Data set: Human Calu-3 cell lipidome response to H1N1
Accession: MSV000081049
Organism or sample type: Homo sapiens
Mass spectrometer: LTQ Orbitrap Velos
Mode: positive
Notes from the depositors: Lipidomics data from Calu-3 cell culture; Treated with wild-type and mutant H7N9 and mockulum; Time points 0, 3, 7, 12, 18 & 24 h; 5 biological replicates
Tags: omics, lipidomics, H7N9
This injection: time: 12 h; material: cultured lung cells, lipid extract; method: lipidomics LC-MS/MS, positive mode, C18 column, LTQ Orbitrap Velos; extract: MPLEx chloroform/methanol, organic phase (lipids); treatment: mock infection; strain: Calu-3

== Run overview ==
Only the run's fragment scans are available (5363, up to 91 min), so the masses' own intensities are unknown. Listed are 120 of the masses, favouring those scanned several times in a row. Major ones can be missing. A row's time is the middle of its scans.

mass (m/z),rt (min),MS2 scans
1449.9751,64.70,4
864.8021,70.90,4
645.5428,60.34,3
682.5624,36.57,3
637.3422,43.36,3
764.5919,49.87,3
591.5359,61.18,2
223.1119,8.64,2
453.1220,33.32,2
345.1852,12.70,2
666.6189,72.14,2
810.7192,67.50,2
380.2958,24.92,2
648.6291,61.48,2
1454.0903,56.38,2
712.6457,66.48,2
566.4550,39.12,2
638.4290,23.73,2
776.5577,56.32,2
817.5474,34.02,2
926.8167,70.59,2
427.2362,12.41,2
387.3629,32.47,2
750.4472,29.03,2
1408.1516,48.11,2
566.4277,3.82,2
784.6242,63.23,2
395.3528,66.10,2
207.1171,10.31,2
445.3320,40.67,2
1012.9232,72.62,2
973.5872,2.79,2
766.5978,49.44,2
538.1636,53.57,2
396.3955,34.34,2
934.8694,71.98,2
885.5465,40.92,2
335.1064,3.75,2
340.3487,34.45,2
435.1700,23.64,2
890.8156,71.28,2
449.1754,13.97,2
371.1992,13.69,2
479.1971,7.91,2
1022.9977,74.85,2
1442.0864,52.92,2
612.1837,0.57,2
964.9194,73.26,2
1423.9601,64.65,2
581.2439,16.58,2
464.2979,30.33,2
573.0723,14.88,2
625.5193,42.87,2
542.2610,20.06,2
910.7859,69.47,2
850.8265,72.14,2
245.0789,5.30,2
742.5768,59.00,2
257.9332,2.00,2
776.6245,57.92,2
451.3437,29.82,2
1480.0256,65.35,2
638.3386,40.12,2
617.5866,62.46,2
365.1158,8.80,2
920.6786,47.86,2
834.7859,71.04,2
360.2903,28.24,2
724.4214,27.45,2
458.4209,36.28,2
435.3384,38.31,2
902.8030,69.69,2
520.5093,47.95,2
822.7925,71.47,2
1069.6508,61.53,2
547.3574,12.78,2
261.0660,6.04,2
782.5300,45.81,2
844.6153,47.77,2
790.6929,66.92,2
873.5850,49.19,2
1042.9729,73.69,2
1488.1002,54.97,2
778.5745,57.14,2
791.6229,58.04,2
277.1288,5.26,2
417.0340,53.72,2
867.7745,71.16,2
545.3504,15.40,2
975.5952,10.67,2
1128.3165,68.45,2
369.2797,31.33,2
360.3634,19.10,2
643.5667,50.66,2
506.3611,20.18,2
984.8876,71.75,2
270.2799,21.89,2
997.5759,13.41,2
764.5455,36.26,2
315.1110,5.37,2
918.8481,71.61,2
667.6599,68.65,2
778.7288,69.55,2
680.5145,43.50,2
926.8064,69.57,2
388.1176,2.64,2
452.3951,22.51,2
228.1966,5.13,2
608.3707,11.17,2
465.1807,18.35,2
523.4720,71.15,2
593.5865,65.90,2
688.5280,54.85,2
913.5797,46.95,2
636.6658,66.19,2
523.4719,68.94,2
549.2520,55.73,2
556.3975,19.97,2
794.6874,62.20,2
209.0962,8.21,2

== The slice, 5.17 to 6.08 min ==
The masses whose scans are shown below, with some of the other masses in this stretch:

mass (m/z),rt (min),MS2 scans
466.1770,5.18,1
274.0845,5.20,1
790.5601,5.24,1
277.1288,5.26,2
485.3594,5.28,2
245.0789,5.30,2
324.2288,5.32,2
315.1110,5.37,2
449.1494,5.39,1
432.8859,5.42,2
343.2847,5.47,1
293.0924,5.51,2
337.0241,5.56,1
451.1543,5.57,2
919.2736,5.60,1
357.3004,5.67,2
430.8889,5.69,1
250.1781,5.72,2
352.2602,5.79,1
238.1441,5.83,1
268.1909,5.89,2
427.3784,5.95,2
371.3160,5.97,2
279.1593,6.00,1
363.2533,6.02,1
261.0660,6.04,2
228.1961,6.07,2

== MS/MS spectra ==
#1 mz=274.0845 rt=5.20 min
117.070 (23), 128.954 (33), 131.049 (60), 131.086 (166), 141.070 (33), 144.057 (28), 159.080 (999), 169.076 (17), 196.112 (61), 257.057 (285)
Best ion formula, uncertain: C11H17NO5P+. Confidence 0.50.
Peak formulas, by exact mass:
  131.049 C9H7O+
  131.086 C10H11+
  257.057 C11H14O5P+ (loss of NH3)

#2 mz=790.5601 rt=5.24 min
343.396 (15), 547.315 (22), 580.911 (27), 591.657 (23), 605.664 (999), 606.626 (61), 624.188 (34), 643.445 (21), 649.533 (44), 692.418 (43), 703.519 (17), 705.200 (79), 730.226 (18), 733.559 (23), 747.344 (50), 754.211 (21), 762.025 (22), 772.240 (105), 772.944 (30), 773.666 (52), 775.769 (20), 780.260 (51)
Best ion formula, uncertain: C42H81NO10P+. Much of the strong signal is not assigned to this ion.

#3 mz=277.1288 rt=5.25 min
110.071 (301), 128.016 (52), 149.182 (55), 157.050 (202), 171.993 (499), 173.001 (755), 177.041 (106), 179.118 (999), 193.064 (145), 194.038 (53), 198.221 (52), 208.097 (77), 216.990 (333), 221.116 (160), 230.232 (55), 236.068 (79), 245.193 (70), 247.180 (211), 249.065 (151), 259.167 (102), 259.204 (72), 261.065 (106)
Best ion formula, uncertain: C12H21O7+. Much of the strong signal is not assigned to this ion.

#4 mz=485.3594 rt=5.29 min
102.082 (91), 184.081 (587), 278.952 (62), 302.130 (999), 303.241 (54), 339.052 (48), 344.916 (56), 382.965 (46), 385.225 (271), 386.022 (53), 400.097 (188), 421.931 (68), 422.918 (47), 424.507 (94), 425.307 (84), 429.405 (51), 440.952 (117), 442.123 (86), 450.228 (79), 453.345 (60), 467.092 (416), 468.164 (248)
The ion is C26H49N2O6+. A better scan would help confirm this.

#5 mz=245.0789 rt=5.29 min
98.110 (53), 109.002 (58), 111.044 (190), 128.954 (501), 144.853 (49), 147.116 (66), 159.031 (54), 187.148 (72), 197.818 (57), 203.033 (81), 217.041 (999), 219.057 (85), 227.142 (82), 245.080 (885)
By mass alone: 111.044 C6H7O2+. No formula scored well. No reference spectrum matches.

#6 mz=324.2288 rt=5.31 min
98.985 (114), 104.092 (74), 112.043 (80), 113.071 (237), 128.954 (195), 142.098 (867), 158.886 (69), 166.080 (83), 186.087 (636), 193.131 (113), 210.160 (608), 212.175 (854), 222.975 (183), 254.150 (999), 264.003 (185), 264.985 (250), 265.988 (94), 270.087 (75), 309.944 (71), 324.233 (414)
Best ion formula, uncertain: C17H30N3O3+. Confidence 0.60.
Peak formulas, by exact mass:
  113.071 C5H9N2O+
  142.098 C6H12N3O+
  186.087 C7H12N3O3+
  210.160 C11H20N3O+
  212.175 C11H22N3O+
  254.150 C12H20N3O3+ (loss of C5H10)

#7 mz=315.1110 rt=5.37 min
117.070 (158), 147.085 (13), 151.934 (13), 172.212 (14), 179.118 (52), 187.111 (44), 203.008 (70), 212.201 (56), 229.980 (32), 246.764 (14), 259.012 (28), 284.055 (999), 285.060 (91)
By mass alone: 117.070 C9H9+. Candidate ion formulas, none certain: C14H20ClN2O4+ 0.18. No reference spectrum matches.

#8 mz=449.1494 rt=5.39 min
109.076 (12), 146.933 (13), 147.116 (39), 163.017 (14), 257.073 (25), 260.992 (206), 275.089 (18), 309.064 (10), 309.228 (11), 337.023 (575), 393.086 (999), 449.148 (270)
Best ion formula, uncertain: C19H31O8P2+. A better scan would help confirm this. Confidence 0.70.
Ranked candidates for C19H30O8P2 [M+H]+:
  CC(C)(C)c1ccc(OP2(=O)OCC3(COP(=O)(O)OC3)CO2)c(C(C)(C)C)c1, p=0.32
  other, p=0.68
Peak formulas, by exact mass:
  260.992 C5H11O8P2+
  337.023 C11H15O8P2+
  393.086 C15H23O8P2+ (loss of C4H8)
  449.148 C19H31O8P2+ precursor

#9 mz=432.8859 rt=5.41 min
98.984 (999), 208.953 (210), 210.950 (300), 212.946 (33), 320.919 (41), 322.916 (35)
Reads as inorganic or metal-containing ion. Confidence 0.80.

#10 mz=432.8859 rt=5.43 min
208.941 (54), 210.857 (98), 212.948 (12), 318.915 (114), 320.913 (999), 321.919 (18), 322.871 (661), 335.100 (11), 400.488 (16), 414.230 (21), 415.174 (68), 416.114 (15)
Reads as inorganic or metal-containing ion. Confidence 0.65.

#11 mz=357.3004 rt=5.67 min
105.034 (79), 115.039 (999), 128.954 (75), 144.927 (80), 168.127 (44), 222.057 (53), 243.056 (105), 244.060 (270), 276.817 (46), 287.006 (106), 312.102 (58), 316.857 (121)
Likely formula C21H40O4 ([M+H]+, ion C21H41O4+). Confidence 0.90. Class: Fatty Acyls. A better scan would help confirm this.
Peak formulas, by exact mass:
  105.034 C7H5O+
  115.039 C5H7O3+

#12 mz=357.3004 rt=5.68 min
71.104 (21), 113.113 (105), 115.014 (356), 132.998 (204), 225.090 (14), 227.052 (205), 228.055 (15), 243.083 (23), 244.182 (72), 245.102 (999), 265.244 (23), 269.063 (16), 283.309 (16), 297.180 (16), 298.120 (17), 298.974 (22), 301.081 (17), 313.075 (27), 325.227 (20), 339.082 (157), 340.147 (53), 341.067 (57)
The ion is C21H41O4+. A better scan would help confirm this. Much of the strong signal is not assigned to this ion.

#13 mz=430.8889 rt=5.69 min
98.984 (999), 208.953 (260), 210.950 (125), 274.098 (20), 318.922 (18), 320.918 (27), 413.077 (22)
Reads as inorganic or metal-containing ion. Confidence 0.80.

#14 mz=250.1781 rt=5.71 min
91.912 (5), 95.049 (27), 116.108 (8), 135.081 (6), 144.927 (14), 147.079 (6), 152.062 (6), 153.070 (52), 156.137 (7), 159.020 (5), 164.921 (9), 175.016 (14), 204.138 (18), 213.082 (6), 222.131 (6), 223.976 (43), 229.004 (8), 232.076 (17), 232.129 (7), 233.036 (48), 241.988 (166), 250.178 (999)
The ion is C13H25NNaO2+. This ion alone may not settle the call.

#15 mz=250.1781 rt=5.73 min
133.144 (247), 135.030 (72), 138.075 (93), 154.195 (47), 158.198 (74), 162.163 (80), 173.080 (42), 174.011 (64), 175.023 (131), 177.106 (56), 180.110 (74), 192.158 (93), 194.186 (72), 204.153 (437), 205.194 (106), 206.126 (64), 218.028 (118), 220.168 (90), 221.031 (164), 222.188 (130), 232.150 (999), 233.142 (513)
The ion is C13H25NNaO2+. This ion alone may not settle the call. Much of the strong signal is not assigned to this ion.

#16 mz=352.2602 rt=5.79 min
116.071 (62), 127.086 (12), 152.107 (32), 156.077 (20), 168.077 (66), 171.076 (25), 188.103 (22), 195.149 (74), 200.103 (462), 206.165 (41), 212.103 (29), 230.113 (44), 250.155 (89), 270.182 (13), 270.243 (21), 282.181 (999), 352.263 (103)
Best ion formula, uncertain: C19H34N3O3+. Confidence 0.73.
Peak formulas, by exact mass:
  116.071 C5H10NO2+
  168.077 C7H10N3O2+
  195.149 C11H19N2O+
  200.103 C8H14N3O3+
  206.165 C12H20N3+
  250.155 C13H20N3O2+
  282.181 C14H24N3O3+ (loss of C5H10)
  352.263 C19H34N3O3+ precursor

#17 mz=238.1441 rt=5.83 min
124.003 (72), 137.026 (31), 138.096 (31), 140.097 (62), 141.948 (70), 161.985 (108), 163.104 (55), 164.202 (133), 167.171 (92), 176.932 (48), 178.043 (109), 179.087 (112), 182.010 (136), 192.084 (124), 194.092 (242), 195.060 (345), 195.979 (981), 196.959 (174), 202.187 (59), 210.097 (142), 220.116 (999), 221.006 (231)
Best ion formula, uncertain: C13H20NO3+. A better scan would help confirm this. Much of the strong signal is not assigned to this ion.

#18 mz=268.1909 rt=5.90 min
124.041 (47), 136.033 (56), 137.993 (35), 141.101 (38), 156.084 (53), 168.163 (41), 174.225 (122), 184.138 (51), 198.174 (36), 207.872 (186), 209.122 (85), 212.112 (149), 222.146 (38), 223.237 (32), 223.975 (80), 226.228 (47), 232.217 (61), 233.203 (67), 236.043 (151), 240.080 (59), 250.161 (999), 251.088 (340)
Best ion formula, uncertain: C15H26NO3+. Much of the strong signal is not assigned to this ion.

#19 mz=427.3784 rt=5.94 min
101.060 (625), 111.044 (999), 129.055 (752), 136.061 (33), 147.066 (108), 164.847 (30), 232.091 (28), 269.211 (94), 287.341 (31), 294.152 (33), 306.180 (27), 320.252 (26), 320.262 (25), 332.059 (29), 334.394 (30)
Likely formula C26H50O4 ([M+H]+, ion C26H51O4+). Confidence 0.99.
Ranked candidates for C26H50O4 [M+H]+:
  bis(8-methylnonyl) hexanedioate, CC(C)CCCCCCCOC(=O)CCCCC(=O)OCCCCCCCC(C)C, p=0.21
  didecyl hexanedioate, CCCCCCCCCCOC(=O)CCCCC(=O)OCCCCCCCCCC, p=0.08
  bis(5-methyl-2-propan-2-ylhexyl) hexanedioate, CC(C)CCC(COC(=O)CCCCC(=O)OCC(CCC(C)C)C(C)C)C(C)C, p=0.03
  other, p=0.68
Peak formulas, by exact mass:
  101.060 C5H9O2+
  111.044 C6H7O2+
  129.055 C6H9O3+
  147.066 C6H11O4+
  269.211 C16H29O3+

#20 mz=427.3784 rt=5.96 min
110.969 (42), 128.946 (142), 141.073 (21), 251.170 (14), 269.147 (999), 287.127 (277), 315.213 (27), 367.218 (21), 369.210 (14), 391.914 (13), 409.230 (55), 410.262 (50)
The ion is C26H51O4+. A better scan would help confirm this. Much of the strong signal is not assigned to this ion.

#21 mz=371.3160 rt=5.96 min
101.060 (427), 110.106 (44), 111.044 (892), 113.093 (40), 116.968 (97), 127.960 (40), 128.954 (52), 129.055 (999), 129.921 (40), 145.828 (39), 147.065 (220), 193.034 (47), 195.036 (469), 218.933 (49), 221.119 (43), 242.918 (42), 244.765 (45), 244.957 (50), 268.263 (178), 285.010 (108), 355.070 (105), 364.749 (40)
Tentatively Di(2-ethylhexyl) adipate, CCCCC(CC)COC(=O)CCCCC(=O)OCC(CC)CCCC or a related isomer (C22H42O4, [M+H]+). Confidence 0.68. Class: Fatty Acyls.
Ranked candidates for C22H42O4 [M+H]+:
  Di(2-ethylhexyl) adipate, CCCCC(CC)COC(=O)CCCCC(=O)OCC(CC)CCCC, p=0.38
  Dioctyl adipate, CCCCCCCCOC(=O)CCCCC(=O)OCCCCCCCC, p=0.05
  other, p=0.57
Peak formulas, by exact mass:
  101.060 C5H9O2+
  111.044 C6H7O2+
  129.055 C6H9O3+
  147.065 C6H11O4+

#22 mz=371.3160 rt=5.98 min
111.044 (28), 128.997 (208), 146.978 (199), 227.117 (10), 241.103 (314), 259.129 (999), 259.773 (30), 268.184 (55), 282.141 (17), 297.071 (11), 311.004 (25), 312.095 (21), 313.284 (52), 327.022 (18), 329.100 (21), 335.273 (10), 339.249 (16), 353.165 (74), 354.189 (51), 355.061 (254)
The ion is C22H43O4+. A better scan would help confirm this. Much of the strong signal is not assigned to this ion.

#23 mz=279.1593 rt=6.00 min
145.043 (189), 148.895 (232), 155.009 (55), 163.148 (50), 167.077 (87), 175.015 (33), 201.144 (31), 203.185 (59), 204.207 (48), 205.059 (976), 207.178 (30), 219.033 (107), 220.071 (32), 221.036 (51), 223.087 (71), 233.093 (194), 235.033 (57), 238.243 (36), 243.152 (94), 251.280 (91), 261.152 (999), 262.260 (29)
Best ion formula, uncertain: C16H23O4+.

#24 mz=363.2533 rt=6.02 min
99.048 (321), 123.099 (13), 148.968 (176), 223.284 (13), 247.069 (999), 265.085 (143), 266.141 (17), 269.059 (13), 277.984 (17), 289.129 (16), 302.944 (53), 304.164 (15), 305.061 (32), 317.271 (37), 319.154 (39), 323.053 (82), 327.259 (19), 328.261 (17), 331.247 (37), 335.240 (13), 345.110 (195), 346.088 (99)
The ion is C22H35O4+. A better scan would help confirm this. Much of the strong signal is not assigned to this ion.

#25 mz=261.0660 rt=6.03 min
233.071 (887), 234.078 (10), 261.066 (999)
Best ion formula, uncertain: C16H9N2O2+. Confidence 0.79.
Peak formulas, by exact mass:
  233.071 C15H9N2O+ (loss of CO)
  261.066 C16H9N2O2+ precursor

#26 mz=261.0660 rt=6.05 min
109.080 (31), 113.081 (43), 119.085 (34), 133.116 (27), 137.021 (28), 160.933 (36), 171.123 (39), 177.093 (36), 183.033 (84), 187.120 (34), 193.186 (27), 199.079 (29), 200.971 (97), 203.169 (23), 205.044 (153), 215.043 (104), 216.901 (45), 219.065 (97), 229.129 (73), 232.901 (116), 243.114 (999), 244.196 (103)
Best ion formula, uncertain: C16H9N2O2+. A better scan would help confirm this. Much of the strong signal is not assigned to this ion.

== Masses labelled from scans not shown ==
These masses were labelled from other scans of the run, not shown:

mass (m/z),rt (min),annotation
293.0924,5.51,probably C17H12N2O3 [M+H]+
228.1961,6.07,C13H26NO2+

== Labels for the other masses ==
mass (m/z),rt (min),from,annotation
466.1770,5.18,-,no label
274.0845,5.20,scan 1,tentatively C11H17NO5P+
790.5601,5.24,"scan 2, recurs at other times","tentatively C42H81NO10P+ (the spectrum may be mixed) (perhaps background, or a peak's tail)"
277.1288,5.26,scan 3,tentatively C12H21O7+ (the spectrum may be mixed)
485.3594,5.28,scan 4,probably C26H49N2O6+
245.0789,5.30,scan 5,no label
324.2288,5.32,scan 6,tentatively C17H30N3O3+
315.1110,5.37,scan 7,no label
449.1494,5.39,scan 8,tentatively C19H31O8P2+
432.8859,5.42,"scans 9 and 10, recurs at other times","probably an inorganic or metal-containing ion (perhaps background, or a peak's tail)"
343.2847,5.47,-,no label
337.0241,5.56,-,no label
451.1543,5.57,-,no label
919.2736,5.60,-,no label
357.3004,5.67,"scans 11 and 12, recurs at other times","probably C21H40O4 [M+H]+ (perhaps background, or a peak's tail)"
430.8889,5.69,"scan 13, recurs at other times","probably an inorganic or metal-containing ion (perhaps background, or a peak's tail)"
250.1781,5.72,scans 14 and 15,probably C13H25NNaO2+
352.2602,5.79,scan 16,tentatively C19H34N3O3+
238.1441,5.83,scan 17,tentatively C13H20NO3+ (the spectrum may be mixed)
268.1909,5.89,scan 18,tentatively C15H26NO3+ (the spectrum may be mixed)
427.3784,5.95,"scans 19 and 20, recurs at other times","probably C26H50O4 [M+H]+ (perhaps background, or a peak's tail)"
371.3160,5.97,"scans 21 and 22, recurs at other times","tentatively Di(2-ethylhexyl) adipate or an isomer, C22H42O4 [M+H]+, usually a lab contaminant (perhaps background, or a peak's tail)"
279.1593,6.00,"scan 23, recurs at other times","tentatively C16H23O4+ (perhaps background, or a peak's tail)"
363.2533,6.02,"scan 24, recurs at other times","probably C22H35O4+ (the spectrum may be mixed) (perhaps background, or a peak's tail)"
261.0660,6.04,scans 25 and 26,tentatively C16H9N2O2+